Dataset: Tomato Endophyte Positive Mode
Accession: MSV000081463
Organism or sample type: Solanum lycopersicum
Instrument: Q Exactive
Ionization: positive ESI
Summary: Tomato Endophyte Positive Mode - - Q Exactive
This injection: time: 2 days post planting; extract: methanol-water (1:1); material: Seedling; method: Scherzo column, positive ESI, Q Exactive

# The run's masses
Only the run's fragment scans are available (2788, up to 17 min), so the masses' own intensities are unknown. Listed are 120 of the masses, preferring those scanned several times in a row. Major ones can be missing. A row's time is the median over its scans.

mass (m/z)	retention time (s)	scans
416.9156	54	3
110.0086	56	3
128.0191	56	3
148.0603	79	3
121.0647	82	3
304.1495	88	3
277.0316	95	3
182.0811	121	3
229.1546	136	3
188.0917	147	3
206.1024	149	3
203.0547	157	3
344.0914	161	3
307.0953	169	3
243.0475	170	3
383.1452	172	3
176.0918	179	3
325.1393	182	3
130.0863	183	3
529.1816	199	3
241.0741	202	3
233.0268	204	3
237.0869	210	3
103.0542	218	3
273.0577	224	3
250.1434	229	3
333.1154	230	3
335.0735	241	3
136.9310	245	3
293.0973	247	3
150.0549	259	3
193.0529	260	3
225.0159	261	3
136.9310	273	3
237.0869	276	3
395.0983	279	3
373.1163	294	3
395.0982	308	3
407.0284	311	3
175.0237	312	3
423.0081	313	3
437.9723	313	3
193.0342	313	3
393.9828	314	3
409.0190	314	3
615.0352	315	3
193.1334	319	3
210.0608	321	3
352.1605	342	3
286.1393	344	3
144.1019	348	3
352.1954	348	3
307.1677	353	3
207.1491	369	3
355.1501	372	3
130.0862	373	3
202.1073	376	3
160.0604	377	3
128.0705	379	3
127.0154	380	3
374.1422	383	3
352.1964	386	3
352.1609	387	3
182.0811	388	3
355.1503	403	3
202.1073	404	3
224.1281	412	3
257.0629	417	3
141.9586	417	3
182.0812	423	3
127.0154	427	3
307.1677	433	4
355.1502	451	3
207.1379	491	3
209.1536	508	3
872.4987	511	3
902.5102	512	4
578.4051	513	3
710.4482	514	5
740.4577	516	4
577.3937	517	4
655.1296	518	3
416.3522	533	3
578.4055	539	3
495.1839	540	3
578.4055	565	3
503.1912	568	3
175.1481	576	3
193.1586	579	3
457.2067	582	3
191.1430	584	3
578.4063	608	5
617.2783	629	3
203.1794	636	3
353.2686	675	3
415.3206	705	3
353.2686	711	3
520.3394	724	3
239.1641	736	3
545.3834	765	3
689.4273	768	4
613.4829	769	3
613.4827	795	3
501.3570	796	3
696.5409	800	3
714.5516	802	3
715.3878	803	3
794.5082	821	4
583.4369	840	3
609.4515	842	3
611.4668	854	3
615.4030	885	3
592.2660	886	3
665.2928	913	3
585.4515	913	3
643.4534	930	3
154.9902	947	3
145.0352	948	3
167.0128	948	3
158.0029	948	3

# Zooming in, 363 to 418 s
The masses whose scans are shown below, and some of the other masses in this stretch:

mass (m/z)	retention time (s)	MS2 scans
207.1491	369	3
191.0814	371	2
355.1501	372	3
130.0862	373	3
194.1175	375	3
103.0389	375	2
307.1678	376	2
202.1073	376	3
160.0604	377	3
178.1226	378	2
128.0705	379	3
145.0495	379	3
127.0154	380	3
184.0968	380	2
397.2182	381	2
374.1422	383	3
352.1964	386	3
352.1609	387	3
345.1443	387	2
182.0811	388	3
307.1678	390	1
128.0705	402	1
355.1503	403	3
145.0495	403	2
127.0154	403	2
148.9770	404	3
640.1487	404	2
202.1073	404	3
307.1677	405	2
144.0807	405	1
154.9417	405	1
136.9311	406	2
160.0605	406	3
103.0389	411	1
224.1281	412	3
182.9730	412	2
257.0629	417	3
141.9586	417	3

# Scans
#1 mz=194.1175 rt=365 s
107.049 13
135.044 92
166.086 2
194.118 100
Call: Ion formula C11H16NO2+; adduct and structure open. Estimated probability 1.00.
Annotated peaks: m/z 107.049 C7H7O+; m/z 135.044 C8H7O2+; m/z 194.118 C11H16NO2+ (precursor)

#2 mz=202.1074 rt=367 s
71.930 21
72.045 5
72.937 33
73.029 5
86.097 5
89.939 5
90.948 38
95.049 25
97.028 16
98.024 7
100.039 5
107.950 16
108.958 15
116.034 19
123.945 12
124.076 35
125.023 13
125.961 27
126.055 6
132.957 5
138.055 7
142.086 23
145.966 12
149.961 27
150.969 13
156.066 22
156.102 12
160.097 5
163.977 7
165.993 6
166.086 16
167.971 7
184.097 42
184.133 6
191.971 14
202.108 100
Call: Ion formula C9H16NO4+; adduct and structure open. Estimated probability 0.99.
Annotated peaks: m/z 72.045 C3H6NO+; m/z 73.029 C3H5O2+; m/z 86.097 C5H12N+; m/z 95.049 C6H7O+; m/z 97.028 C5H5O2+; m/z 98.024 C4H4NO2+; m/z 100.039 C4H6NO2+; m/z 116.034 C4H6NO3+; m/z 124.076 C7H10NO+; m/z 125.023 C6H5O3+; m/z 126.055 C6H8NO2+; m/z 138.055 C7H8NO2+; m/z 142.086 C7H12NO2+; m/z 156.066 C7H10NO3+; m/z 156.102 C8H14NO2+; m/z 160.097 C7H14NO3+; m/z 166.086 C9H12NO2+; m/z 184.097 C9H14NO3+; m/z 202.108 C9H16NO4+ (precursor)
Ranked candidates for C9H17NO5 [M+H-H2O]+: pantothenic acid, CC(C)(CO)C(O)C(=O)NCCC(=O)O, p=18%; none of these, p=82%

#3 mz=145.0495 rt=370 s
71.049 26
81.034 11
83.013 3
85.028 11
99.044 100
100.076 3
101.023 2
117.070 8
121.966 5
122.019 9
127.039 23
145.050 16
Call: Ion formula C6H9O4+; adduct and structure open. Estimated probability 1.00.
Annotated peaks: m/z 71.049 C4H7O+; m/z 81.034 C5H5O+; m/z 85.028 C4H5O2+; m/z 99.044 C5H7O2+; m/z 127.039 C6H7O3+; m/z 145.050 C6H9O4+ (precursor)

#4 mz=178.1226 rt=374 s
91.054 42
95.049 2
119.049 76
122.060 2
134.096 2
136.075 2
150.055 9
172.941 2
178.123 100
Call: Ion formula C11H16NO+; adduct and structure open. Estimated probability 1.00.
Annotated peaks: m/z 91.054 C7H7+; m/z 119.049 C8H7O+; m/z 178.123 C11H16NO+ (precursor)
Ranked candidates for C11H16NO [M]+: [(E)-2-(4-hydroxyphenyl)ethenyl]-trimethylazanium, C[N+](C)(C)C=Cc1ccc(O)cc1, p=12%; trimethyl(phenacyl)azanium, C[N+](C)(C)CC(=O)c1ccccc1, p=10%; trimethyl-(4-methylbenzoyl)azanium, Cc1ccc(C(=O)[N+](C)(C)C)cc1, p=6%; (2-formylphenyl)methyl-trimethylazanium, C[N+](C)(C)Cc1ccccc1C=O, p=5%; none of these, p=67%

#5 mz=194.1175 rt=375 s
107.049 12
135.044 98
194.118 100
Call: Ion formula C11H16NO2+; adduct and structure open. Estimated probability 0.99.
Annotated peaks: m/z 107.049 C7H7O+; m/z 135.044 C8H7O2+; m/z 194.118 C11H16NO2+ (precursor)

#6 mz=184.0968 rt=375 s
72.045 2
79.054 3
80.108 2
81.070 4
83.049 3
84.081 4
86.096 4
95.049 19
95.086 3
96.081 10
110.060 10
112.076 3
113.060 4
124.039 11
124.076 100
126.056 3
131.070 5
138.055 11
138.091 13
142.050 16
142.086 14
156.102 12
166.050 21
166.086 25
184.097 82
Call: Ion formula C9H14NO3+; adduct and structure open. Estimated probability 0.99.
Annotated peaks: m/z 81.070 C6H9+; m/z 86.096 C5H12N+; m/z 95.049 C6H7O+; m/z 96.081 C6H10N+; m/z 110.060 C6H8NO+; m/z 113.060 C6H9O2+; m/z 124.039 C6H6NO2+; m/z 124.076 C7H10NO+; m/z 131.070 C6H11O3+; m/z 138.055 C7H8NO2+; m/z 138.091 C8H12NO+; m/z 142.050 C6H8NO3+; m/z 142.086 C7H12NO2+; m/z 156.102 C8H14NO2+; m/z 166.086 C9H12NO2+; m/z 184.097 C9H14NO3+ (precursor)

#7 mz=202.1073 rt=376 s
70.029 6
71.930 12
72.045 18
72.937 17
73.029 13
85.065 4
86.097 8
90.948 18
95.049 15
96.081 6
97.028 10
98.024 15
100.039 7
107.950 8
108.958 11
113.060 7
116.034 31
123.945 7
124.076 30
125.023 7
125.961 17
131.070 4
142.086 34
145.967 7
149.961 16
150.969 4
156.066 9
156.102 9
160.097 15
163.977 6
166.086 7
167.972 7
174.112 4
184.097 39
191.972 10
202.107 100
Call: Ion formula C9H16NO4+; adduct and structure open. Estimated probability 1.00.
Annotated peaks: m/z 70.029 C3H4NO+; m/z 72.045 C3H6NO+; m/z 73.029 C3H5O2+; m/z 85.065 C5H9O+; m/z 86.097 C5H12N+; m/z 95.049 C6H7O+; m/z 96.081 C6H10N+; m/z 97.028 C5H5O2+; m/z 98.024 C4H4NO2+; m/z 100.039 C4H6NO2+; m/z 113.060 C6H9O2+; m/z 116.034 C4H6NO3+; m/z 124.076 C7H10NO+; m/z 125.023 C6H5O3+; m/z 131.070 C6H11O3+; m/z 142.086 C7H12NO2+; m/z 156.066 C7H10NO3+; m/z 156.102 C8H14NO2+; m/z 160.097 C7H14NO3+; m/z 166.086 C9H12NO2+; m/z 174.112 C8H16NO3+; m/z 184.097 C9H14NO3+; m/z 202.107 C9H16NO4+ (precursor)

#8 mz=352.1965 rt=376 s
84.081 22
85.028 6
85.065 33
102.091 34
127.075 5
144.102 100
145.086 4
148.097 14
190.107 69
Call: Ion formula probably C15H30NO8+. Estimated probability 0.87.
Annotated peaks: m/z 84.081 C5H10N+; m/z 85.028 C4H5O2+; m/z 85.065 C5H9O+; m/z 102.091 C5H12NO+; m/z 127.075 C7H11O2+; m/z 144.102 C7H14NO2+; m/z 148.097 C6H14NO3+; m/z 190.107 C8H16NO4+

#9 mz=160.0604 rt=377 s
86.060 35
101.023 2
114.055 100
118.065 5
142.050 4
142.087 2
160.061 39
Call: Ion formula C6H10NO4+; adduct and structure open. Estimated probability 1.00.
Annotated peaks: m/z 86.060 C4H8NO+; m/z 114.055 C5H8NO2+; m/z 160.061 C6H10NO4+ (precursor)

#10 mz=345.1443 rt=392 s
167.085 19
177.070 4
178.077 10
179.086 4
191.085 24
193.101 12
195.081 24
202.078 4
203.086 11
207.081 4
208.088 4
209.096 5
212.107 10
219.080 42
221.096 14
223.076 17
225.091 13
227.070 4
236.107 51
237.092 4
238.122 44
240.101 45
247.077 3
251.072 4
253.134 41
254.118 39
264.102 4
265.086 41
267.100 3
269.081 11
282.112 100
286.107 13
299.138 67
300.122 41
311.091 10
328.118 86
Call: Likely formula C18H20N2O5 ([M+H]+, ion C18H21N2O5+). Estimated probability 0.99. Likely class: Carboxylic acids and derivatives.
Annotated peaks: m/z 167.085 C13H11+; m/z 177.070 C14H9+; m/z 191.085 C15H11+; m/z 193.101 C15H13+; m/z 195.081 C14H11O+; m/z 203.086 C16H11+; m/z 209.096 C15H13O+; m/z 212.107 C14H14NO+; m/z 219.080 C16H11O+; m/z 221.096 C16H13O+; m/z 223.076 C15H11O2+; m/z 225.091 C15H13O2+; m/z 227.070 C14H11O3+; m/z 236.107 C16H14NO+; m/z 237.092 C16H13O2+; m/z 238.122 C16H16NO+; m/z 240.101 C15H14NO2+; m/z 253.134 C16H17N2O+; m/z 254.118 C16H16NO2+; m/z 265.086 C17H13O3+; m/z 269.081 C16H13O4+; m/z 282.112 C17H16NO3+; m/z 286.107 C16H16NO4+; m/z 299.138 C17H19N2O3+; m/z 328.118 C18H18NO5+
Ranked candidates for C18H20N2O5 [M+H]+: NC(Cc1cccc(-c2cc(CC(N)C(=O)O)ccc2O)c1)C(=O)O (in silico), p=9%; NC(Cc1ccccc1-c1cc(O)ccc1CC(N)C(=O)O)C(=O)O, p=4%; NC(Cc1ccc(-c2cc(CC(N)C(=O)O)ccc2O)cc1)C(=O)O (in silico), p=3%; none of these, p=84%

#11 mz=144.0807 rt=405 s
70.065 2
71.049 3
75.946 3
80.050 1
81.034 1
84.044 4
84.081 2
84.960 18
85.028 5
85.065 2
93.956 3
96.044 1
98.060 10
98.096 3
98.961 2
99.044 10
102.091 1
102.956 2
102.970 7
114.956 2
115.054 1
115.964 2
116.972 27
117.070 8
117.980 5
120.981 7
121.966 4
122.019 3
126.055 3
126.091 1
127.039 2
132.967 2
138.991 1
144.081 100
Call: Ion formula probably C10H10N+.

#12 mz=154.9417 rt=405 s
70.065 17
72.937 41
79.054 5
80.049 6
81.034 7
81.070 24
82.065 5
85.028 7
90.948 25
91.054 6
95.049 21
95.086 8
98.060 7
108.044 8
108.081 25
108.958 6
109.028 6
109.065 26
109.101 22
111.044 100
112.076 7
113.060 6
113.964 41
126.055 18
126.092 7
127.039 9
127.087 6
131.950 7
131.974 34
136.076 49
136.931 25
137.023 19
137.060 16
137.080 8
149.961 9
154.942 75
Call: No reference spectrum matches. No confident formula. Mass differences fit H2O to 136.931.

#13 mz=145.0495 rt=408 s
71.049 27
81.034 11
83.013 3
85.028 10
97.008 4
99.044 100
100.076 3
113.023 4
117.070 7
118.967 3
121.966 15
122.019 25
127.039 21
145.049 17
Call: Ion formula C6H9O4+; adduct and structure open. Estimated probability 1.00.
Annotated peaks: m/z 71.049 C4H7O+; m/z 81.034 C5H5O+; m/z 85.028 C4H5O2+; m/z 99.044 C5H7O2+; m/z 127.039 C6H7O3+; m/z 145.049 C6H9O4+ (precursor)

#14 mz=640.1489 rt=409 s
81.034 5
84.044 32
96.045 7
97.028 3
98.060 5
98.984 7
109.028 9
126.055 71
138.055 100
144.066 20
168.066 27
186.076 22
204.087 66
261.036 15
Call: Ion formula C20H35NO20P+; adduct and structure open. Estimated probability 0.98. Likely class: Organooxygen compounds.
Annotated peaks: m/z 81.034 C5H5O+; m/z 84.044 C4H6NO+; m/z 96.045 C5H6NO+; m/z 98.060 C5H8NO+; m/z 98.984 H4O4P+; m/z 109.028 C6H5O2+; m/z 126.055 C6H8NO2+; m/z 138.055 C7H8NO2+; m/z 144.066 C6H10NO3+; m/z 168.066 C8H10NO3+; m/z 186.076 C8H12NO4+; m/z 204.087 C8H14NO5+; m/z 261.036 C6H14O9P+

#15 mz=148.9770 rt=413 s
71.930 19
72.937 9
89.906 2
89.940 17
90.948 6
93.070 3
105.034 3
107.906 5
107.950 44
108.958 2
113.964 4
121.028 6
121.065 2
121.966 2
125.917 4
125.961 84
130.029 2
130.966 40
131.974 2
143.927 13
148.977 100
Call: Likely inorganic or metal-containing ion. Estimated probability 0.80.

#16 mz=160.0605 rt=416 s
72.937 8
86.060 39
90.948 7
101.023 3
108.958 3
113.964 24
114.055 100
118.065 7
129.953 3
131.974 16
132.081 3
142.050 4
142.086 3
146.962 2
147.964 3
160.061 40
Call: Ion formula C6H10NO4+; adduct and structure open. This scan alone may not settle the call. Estimated probability 0.97.
Annotated peaks: m/z 86.060 C4H8NO+; m/z 114.055 C5H8NO2+; m/z 160.061 C6H10NO4+ (precursor)
Ranked candidates for C6H9NO4 [M+H]+: 5-hydroxy-6-oxopiperidine-2-carboxylic acid, O=C1NC(C(=O)O)CCC1O, p=16%; 2-iminohexanedioic acid, N=C(CCCC(=O)O)C(=O)O, p=15%; O=C(O)C1CCC(C(=O)O)N1, p=13%; none of these, p=56%

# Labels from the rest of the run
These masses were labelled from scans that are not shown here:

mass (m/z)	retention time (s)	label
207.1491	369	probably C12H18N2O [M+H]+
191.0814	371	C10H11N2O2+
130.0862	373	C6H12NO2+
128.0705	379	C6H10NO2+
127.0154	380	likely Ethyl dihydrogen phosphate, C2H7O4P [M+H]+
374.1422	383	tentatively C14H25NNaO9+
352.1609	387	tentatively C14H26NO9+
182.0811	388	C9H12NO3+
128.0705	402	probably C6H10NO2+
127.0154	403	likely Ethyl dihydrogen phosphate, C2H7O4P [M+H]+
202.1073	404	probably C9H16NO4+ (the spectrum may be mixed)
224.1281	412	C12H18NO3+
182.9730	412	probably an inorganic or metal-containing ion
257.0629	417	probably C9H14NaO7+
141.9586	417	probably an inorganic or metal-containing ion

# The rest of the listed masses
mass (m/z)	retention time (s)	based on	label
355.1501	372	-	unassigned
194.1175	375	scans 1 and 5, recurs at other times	C11H16NO2+ (perhaps background, or a peak's tail)
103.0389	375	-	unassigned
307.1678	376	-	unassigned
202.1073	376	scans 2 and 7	C9H16NO4+
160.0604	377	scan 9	C6H10NO4+
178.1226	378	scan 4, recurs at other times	C11H16NO+ (perhaps background, or a peak's tail)
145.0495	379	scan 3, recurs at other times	C6H9O4+ (perhaps background, or a peak's tail)
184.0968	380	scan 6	C9H14NO3+
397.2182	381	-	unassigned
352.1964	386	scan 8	tentatively C15H30NO8+
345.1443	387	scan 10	probably C18H20N2O5 [M+H]+
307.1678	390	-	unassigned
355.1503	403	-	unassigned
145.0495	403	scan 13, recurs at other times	C6H9O4+ (perhaps background, or a peak's tail)
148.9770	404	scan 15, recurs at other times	probably an inorganic or metal-containing ion (perhaps background, or a peak's tail)
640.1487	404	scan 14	C20H35NO20P+
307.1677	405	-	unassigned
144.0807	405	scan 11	tentatively C10H10N+
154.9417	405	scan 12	unassigned
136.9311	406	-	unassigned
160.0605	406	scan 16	probably C6H10NO4+
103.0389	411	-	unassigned